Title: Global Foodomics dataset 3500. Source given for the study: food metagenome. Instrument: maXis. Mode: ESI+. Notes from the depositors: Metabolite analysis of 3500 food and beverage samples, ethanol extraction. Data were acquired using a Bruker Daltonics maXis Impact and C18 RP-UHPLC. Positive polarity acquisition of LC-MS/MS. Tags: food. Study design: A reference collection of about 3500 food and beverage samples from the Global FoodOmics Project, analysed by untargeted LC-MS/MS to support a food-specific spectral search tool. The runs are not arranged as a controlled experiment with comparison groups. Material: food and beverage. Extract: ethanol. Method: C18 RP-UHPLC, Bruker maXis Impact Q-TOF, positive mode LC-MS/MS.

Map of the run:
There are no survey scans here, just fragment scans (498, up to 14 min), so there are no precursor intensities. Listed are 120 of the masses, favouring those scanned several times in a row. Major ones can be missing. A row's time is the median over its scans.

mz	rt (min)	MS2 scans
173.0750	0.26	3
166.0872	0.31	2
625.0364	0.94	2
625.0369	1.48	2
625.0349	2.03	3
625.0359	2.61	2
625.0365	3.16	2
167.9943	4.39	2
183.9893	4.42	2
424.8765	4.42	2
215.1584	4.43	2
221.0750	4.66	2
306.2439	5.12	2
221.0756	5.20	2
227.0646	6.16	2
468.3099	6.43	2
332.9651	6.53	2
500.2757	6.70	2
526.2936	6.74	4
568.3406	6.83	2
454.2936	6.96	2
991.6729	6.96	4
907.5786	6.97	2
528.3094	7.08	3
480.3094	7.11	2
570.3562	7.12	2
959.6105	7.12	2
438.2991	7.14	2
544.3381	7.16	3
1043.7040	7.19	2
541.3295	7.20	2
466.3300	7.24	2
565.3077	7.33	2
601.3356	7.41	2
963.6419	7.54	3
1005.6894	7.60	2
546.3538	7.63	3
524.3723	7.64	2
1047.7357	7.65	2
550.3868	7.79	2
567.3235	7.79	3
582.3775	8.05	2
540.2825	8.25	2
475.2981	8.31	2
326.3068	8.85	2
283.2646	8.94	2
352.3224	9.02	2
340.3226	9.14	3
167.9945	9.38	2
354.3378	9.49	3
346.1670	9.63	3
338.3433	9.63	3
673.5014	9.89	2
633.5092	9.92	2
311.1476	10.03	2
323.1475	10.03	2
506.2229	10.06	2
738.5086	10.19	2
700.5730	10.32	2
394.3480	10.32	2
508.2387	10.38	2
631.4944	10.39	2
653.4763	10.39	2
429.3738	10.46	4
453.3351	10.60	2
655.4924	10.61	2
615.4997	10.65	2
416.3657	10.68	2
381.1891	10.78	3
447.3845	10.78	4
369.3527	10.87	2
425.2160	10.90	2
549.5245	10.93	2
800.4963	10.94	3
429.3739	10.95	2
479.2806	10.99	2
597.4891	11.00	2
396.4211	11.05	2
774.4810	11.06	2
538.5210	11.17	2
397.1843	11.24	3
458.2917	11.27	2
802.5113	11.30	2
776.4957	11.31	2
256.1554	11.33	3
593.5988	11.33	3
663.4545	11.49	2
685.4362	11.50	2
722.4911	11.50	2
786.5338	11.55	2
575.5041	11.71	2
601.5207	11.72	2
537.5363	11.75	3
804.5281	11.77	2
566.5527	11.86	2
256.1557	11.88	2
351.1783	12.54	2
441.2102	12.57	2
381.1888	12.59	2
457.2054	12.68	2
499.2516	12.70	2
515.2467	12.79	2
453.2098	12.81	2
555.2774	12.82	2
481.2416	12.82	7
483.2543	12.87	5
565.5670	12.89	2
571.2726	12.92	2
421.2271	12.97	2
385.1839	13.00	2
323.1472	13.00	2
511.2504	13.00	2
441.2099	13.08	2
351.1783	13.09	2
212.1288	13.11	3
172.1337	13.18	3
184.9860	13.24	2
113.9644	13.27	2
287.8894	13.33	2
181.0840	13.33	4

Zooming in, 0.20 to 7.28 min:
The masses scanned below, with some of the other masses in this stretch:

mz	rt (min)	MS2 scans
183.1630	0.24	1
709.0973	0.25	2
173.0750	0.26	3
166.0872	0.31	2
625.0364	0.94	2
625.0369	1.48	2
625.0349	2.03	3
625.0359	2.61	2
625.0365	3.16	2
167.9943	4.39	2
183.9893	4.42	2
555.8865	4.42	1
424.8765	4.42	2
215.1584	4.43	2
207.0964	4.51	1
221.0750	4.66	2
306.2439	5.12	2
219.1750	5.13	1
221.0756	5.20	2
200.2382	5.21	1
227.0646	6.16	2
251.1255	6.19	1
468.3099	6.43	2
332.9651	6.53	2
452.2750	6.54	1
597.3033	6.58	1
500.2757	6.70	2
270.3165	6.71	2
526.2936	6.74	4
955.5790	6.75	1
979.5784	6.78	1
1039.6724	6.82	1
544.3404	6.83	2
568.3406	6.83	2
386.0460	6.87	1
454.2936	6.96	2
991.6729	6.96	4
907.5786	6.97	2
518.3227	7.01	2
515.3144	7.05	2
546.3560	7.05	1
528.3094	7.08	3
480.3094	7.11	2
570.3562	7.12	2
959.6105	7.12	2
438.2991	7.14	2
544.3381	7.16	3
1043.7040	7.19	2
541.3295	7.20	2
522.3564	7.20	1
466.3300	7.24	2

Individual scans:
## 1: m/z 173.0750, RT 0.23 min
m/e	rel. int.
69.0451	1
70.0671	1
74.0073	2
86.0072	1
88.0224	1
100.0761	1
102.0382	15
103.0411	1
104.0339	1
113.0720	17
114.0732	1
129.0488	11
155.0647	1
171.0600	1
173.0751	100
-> Likely formula C7H12N2OS ([M+H]+, ion C7H13N2OS+). Confidence 0.82.
Structure candidates for C7H12N2OS [M+H]+, most likely first: 4-(4,5-dihydro-1,3-thiazol-2-yl)morpholine, C1CSC(N2CCOCC2)=N1 (0.38) | other (0.62)
Fragment ions: 69.0451: C3H5N2+ | 74.0073: C2H4NS+ loss of C5H9NO | 86.0072: C3H4NS+ loss of C4H9NO | 100.0761: C5H10NO+ loss of C2H3NS | 102.0382: C4H8NS+ loss of C3H5NO | 113.0720: C5H9N2O+ loss of C2H4S | 129.0488: C5H9N2S+ loss of C2H4O | 173.0751: precursor

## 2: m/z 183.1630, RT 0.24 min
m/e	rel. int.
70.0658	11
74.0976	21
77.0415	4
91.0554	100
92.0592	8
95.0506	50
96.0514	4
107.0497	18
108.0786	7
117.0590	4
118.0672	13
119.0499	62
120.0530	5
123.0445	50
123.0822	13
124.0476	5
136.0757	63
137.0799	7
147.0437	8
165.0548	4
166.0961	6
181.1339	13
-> By mass alone: 74.0976 C4H12N+, 70.0658 C4H8N+.

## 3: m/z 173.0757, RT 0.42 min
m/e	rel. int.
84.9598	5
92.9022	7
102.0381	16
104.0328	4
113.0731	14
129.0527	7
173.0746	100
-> Ion formula probably C7H13N2OS+. A better scan would help confirm this.

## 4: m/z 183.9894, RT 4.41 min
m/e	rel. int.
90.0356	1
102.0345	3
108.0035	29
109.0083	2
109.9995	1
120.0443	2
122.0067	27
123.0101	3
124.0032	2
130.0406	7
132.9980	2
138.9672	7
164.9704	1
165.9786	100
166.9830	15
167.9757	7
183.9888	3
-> Tentatively 2-hydroxysulfanyl-1,3-benzothiazole, OSc1nc2ccccc2s1 (C7H5NOS2, [M+H]+). Confidence 0.60.
Structure candidates for C7H5NOS2 [M+H]+, most likely first: 2-hydroxysulfanyl-1,3-benzothiazole, OSc1nc2ccccc2s1 (0.60) | other (0.40)
Fragment ions: 108.0035: C6H4S+• | 122.0067: C6H4NS+ loss of CH2OS | 165.9786: C7H4NS2+ loss of H2O | 183.9888: precursor

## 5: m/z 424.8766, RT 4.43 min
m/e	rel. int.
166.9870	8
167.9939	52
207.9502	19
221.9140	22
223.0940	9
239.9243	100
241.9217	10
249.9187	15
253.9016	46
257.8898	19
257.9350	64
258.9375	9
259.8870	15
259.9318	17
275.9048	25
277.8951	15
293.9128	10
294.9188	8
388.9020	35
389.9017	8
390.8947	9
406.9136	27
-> Reads as inorganic or metal-containing ion. Confidence 0.80.

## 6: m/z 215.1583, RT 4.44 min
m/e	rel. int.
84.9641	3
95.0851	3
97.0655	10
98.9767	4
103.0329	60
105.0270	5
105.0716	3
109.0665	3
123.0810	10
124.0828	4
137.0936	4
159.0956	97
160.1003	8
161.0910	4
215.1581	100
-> Ion formula probably C11H23N2S+. This spectrum alone may not be enough to confirm it. Confidence 0.83.
Fragment ions: 103.0329: C3H7N2S+ | 159.0956: C7H15N2S+ loss of C4H8 | 215.1581: precursor

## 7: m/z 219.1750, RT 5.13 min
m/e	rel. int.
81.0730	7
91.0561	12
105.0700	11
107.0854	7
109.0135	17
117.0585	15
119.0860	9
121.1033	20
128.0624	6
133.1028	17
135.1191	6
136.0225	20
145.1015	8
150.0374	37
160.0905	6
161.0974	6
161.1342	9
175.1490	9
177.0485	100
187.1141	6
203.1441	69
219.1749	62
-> Ion formula probably C15H23O+. This spectrum alone may not be enough to confirm it. Much of the strong signal is not assigned to this ion.

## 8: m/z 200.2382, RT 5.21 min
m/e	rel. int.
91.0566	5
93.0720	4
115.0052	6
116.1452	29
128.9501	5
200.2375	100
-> Ion formula probably C13H30N+.

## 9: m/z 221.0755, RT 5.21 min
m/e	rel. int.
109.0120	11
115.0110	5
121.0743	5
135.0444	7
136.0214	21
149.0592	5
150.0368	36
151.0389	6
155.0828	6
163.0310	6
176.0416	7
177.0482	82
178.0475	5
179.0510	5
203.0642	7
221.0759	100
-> Ion formula probably C11H13N2OS+. A better scan would help confirm this.

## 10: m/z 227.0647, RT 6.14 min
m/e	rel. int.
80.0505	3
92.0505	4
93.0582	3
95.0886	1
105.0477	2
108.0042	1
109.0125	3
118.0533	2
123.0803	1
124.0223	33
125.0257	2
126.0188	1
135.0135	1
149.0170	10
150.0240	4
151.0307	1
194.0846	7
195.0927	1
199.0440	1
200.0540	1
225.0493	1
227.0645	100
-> Tentatively N-phenyl-1,3-benzothiazol-2-amine, c1ccc(Nc2nc3ccccc3s2)cc1 (C13H10N2S, [M+H]+). Confidence 0.56. Class: Benzothiazoles.
Structure candidates for C13H10N2S [M+H]+, most likely first: N-phenyl-1,3-benzothiazol-2-amine, c1ccc(Nc2nc3ccccc3s2)cc1 (0.56) | other (0.44)
Fragment ions: 80.0505: C5H6N+ | 92.0505: C6H6N+ | 93.0582: C6H7N+• | 124.0223: C6H6NS+ | 149.0170: C7H5N2S+ loss of C6H6 | 194.0846: C13H10N2+• | 200.0540: C12H10NS+ loss of HCN | 227.0645: precursor

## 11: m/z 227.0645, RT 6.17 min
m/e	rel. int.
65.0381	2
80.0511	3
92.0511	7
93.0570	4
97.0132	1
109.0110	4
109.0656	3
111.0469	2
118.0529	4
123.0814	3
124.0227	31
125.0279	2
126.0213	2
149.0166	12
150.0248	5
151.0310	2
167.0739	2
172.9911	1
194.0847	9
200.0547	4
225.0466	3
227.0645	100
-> Tentatively N-phenyl-1,3-benzothiazol-2-amine, c1ccc(Nc2nc3ccccc3s2)cc1 (C13H10N2S, [M+H]+). Confidence 0.55. Class: Benzothiazoles.
Structure candidates for C13H10N2S [M+H]+, most likely first: N-phenyl-1,3-benzothiazol-2-amine, c1ccc(Nc2nc3ccccc3s2)cc1 (0.55) | other (0.45)
Fragment ions: 65.0381: C5H5+ | 93.0570: C6H7N+• | 109.0110: C6H5S+ | 118.0529: C7H6N2+• | 124.0227: C6H6NS+ | 150.0248: C7H6N2S+• | 194.0847: C13H10N2+• | 200.0547: C12H10NS+ loss of HCN | 227.0645: precursor

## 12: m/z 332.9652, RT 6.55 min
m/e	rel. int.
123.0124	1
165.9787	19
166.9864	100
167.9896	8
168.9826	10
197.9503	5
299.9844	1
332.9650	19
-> Reads as inorganic or metal-containing ion. Confidence 0.80.

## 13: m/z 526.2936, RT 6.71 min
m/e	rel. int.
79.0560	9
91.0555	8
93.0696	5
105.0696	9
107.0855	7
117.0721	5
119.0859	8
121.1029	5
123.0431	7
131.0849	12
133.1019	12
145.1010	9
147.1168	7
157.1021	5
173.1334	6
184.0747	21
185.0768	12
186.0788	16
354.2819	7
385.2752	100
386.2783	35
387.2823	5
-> Composition C27H45NO7P+; not identified further.

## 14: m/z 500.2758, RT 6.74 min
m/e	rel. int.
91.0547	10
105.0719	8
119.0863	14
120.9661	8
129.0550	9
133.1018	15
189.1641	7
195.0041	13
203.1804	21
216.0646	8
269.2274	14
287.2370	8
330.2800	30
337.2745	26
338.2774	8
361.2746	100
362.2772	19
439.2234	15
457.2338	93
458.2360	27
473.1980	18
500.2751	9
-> Lipid LPE 18:2 (C23H44NO7P, [M+Na]+); chains and positions are not fixed. A better scan would help confirm this. Confidence 0.91.
Fragment ions: 91.0547: C7H7+ | 119.0863: C9H11+ | 129.0550: C6H9O3+ | 133.1018: C10H13+ | 189.1641: C14H21+ | 195.0041: C3H9NaO6P+ | 203.1804: C15H23+ | 287.2370: C18H32NaO+ | 361.2746: C21H38NaO3+ | 439.2234: C21H37NaO6P+ loss of C2H7NO | 457.2338: C21H39NaO7P+ loss of C2H5N | 500.2751: precursor

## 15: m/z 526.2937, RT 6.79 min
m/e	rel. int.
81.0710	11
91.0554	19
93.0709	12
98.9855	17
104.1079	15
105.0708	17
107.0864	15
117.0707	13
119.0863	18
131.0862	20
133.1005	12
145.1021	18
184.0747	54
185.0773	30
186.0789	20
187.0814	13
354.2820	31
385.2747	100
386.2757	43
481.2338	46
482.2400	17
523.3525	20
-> Composition C27H45NO7P+; not identified further. Confidence 1.00.
Fragment ions: 81.0710: C6H9+ | 91.0554: C7H7+ | 93.0709: C7H9+ | 98.9855: H4O4P+ | 104.1079: C5H14NO+ | 105.0708: C8H9+ | 107.0864: C8H11+ | 117.0707: C9H9+ | 119.0863: C9H11+ | 131.0862: C10H11+ | 145.1021: C11H13+ | 184.0747: C5H15NO4P+ | 354.2820: C24H36NO+

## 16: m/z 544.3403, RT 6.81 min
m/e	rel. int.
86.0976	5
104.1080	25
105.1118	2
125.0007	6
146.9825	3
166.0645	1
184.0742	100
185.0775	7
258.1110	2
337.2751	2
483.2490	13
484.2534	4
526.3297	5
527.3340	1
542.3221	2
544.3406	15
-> Likely the lipid LPC 20:4 (C28H50NO7P, [M+H]+). Confidence 0.88.
Fragment ions: 86.0976: C5H12N+ | 104.1080: C5H14NO+ | 125.0007: C2H6O4P+ | 184.0742: C5H15NO4P+ | 526.3297: C28H49NO6P+ loss of H2O | 544.3406: precursor

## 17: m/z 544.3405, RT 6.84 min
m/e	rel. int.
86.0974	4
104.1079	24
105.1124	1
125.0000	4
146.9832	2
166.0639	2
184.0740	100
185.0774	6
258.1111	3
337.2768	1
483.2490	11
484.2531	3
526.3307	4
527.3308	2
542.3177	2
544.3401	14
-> Likely the lipid LPC 20:4 (C28H50NO7P, [M+H]+). Confidence 0.89.
Fragment ions: 86.0974: C5H12N+ | 104.1079: C5H14NO+ | 125.0000: C2H6O4P+ | 184.0740: C5H15NO4P+ | 544.3401: precursor

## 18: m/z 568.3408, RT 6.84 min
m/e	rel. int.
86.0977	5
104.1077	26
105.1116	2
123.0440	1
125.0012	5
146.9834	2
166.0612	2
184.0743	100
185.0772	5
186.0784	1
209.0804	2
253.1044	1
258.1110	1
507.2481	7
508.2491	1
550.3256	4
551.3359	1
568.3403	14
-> Likely the lipid LPC 22:6 (C30H50NO7P, [M+H]+). Confidence 0.83.
Fragment ions: 86.0977: C5H12N+ | 104.1077: C5H14NO+ | 125.0012: C2H6O4P+ | 184.0743: C5H15NO4P+ | 568.3403: precursor

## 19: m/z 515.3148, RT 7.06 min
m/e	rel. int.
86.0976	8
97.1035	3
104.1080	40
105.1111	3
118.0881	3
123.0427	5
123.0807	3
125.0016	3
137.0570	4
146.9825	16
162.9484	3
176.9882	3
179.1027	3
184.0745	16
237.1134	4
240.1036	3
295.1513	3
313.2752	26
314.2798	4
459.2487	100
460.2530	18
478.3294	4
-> By mass alone: 104.1080 C5H14NO+, 86.0976 C5H12N+. Commonly read as 104.1080 (choline), though other structures fit.

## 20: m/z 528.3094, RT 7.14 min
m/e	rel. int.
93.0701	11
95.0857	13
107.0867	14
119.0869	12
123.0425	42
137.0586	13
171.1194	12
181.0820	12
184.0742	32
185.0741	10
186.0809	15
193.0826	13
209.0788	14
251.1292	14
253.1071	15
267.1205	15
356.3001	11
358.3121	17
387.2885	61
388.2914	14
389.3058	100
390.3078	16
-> Composition C27H47NO7P+; not identified further. A better scan would help confirm this. Confidence 0.92.
Fragment ions: 93.0701: C7H9+ | 95.0857: C7H11+ | 107.0867: C8H11+ | 119.0869: C9H11+ | 184.0742: C5H15NO4P+ | 251.1292: C14H19O4+ | 358.3121: C24H40NO+ | 389.3058: C25H41O3+

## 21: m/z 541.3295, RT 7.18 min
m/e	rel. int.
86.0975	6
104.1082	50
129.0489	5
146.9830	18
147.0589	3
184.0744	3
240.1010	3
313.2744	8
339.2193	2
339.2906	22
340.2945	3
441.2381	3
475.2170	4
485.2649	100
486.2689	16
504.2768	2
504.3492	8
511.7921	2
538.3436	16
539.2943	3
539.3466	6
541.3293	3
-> By mass alone: 104.1082 C5H14NO+, 86.0975 C5H12N+. Commonly read as 104.1082 (choline), though other structures fit.

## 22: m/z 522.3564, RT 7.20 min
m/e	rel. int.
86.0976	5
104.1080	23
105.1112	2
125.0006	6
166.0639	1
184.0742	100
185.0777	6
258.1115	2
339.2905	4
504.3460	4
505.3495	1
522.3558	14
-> Lipid: LPC 18:1 (C26H52NO7P, [M+H]+).
Fragment ions: 86.0976: C5H12N+ | 104.1080: C5H14NO+ | 125.0006: C2H6O4P+ | 184.0742: C5H15NO4P+ | 504.3460: C26H51NO6P+ loss of H2O | 522.3558: precursor

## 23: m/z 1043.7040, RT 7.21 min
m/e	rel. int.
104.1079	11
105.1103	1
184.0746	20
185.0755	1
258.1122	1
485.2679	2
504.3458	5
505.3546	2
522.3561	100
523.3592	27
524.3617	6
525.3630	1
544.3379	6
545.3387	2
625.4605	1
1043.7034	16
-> Appears at about the same time as scan 22, and the two masses fit one molecule, C26H52NO7P, as [M+H]+ there and [2M+H]+ here. The ion is then C52H105N2O14P2+.

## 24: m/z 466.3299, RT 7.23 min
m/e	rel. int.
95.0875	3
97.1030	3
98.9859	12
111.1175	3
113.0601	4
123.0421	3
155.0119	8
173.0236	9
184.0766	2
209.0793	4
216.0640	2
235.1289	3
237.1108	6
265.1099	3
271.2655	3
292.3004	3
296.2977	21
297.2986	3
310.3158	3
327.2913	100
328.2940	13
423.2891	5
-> Likely formula C23H48NO6P ([M+H]+, ion C23H49NO6P+). Confidence 0.96. Class: Glycerophospholipids.
Fragment ions: 155.0119: C3H8O5P+ | 296.2977: C19H38NO+ | 327.2913: C20H39O3+ | 423.2891: C21H44O6P+ loss of C2H5N

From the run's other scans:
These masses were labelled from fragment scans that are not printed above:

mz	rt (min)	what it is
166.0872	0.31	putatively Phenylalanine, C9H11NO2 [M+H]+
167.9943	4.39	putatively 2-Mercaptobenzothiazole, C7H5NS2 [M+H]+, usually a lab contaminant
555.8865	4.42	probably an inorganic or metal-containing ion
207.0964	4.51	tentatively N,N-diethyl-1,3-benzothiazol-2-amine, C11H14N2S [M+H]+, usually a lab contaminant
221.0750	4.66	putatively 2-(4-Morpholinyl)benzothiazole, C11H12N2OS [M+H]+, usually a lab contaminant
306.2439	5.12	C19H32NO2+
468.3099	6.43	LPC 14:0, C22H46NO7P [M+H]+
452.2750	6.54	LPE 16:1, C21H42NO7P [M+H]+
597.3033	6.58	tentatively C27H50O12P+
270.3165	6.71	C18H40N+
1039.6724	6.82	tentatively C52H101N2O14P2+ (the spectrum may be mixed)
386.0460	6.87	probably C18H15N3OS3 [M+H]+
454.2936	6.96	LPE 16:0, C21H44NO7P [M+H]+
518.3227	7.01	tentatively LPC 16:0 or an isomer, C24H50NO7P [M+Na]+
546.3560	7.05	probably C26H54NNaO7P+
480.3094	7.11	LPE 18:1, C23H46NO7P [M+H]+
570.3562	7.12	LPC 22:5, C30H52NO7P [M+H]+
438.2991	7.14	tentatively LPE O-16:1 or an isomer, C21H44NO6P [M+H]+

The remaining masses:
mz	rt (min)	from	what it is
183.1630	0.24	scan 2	not assigned
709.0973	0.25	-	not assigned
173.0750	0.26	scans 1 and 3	probably C7H12N2OS [M+H]+
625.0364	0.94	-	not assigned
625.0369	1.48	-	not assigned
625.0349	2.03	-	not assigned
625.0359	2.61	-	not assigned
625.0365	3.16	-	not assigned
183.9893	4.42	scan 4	tentatively 2-hydroxysulfanyl-1,3-benzothiazole, C7H5NOS2 [M+H]+, usually a lab contaminant
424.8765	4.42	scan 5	probably an inorganic or metal-containing ion
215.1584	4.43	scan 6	tentatively C11H23N2S+
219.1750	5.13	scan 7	tentatively C15H23O+ (the spectrum may be mixed)
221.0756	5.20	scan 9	tentatively C11H13N2OS+
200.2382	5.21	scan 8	tentatively C13H30N+
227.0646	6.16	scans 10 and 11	tentatively N-phenyl-1,3-benzothiazol-2-amine, C13H10N2S [M+H]+, usually a lab contaminant
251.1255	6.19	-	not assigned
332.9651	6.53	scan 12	probably an inorganic or metal-containing ion
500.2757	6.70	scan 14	likely LPE 18:2, C23H44NO7P [M+Na]+
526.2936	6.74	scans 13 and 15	probably C27H45NO7P+
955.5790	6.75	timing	probably [2M+H]+ of the molecule that gives 500.2757 (likely LPE 18:2)
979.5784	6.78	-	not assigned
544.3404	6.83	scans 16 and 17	likely LPC 20:4, C28H50NO7P [M+H]+
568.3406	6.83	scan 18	likely LPC 22:6, C30H50NO7P [M+H]+
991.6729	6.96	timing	probably [2M+H]+ of the molecule that gives 518.3227 (tentatively LPC 16:0 or an isomer)
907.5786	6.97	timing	probably [2M+H]+ of the molecule that gives 454.2936 (LPE 16:0)
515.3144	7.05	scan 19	not assigned
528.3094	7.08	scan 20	probably C27H47NO7P+
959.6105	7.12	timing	probably [2M+H]+ of the molecule that gives 480.3094 (LPE 18:1)
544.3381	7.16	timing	probably [M+Na]+ of the molecule that gives 522.3564 (LPC 18:1)
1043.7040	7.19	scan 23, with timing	probably [2M+H]+ of the molecule that gives 522.3564 (LPC 18:1)
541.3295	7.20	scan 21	not assigned
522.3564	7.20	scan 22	LPC 18:1, C26H52NO7P [M+H]+
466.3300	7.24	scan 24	probably C23H48NO6P [M+H]+

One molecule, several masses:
- At 6.70 min, 2 masses probably come from one molecule, likely LPE 18:2 (C23H44NO7P): 500.2757 [M+Na]+ and 955.5790 [2M+H]+.
- At 6.96 min, 2 masses probably come from one molecule, LPE 16:0 (C21H44NO7P): 454.2936 [M+H]+ and 907.5786 [2M+H]+.
- At 7.01 min, 2 masses probably come from one molecule, tentatively LPC 16:0 or an isomer (C24H50NO7P): 518.3227 [M+Na]+ and 991.6729 [2M+H]+.
- At 7.11 min, 2 masses probably come from one molecule, LPE 18:1 (C23H46NO7P): 480.3094 [M+H]+ and 959.6105 [2M+H]+.
- At 7.20 min, 3 masses probably come from one molecule, LPC 18:1 (C26H52NO7P): 522.3564 [M+H]+, 544.3381 [M+Na]+ and 1043.7040 [2M+H]+.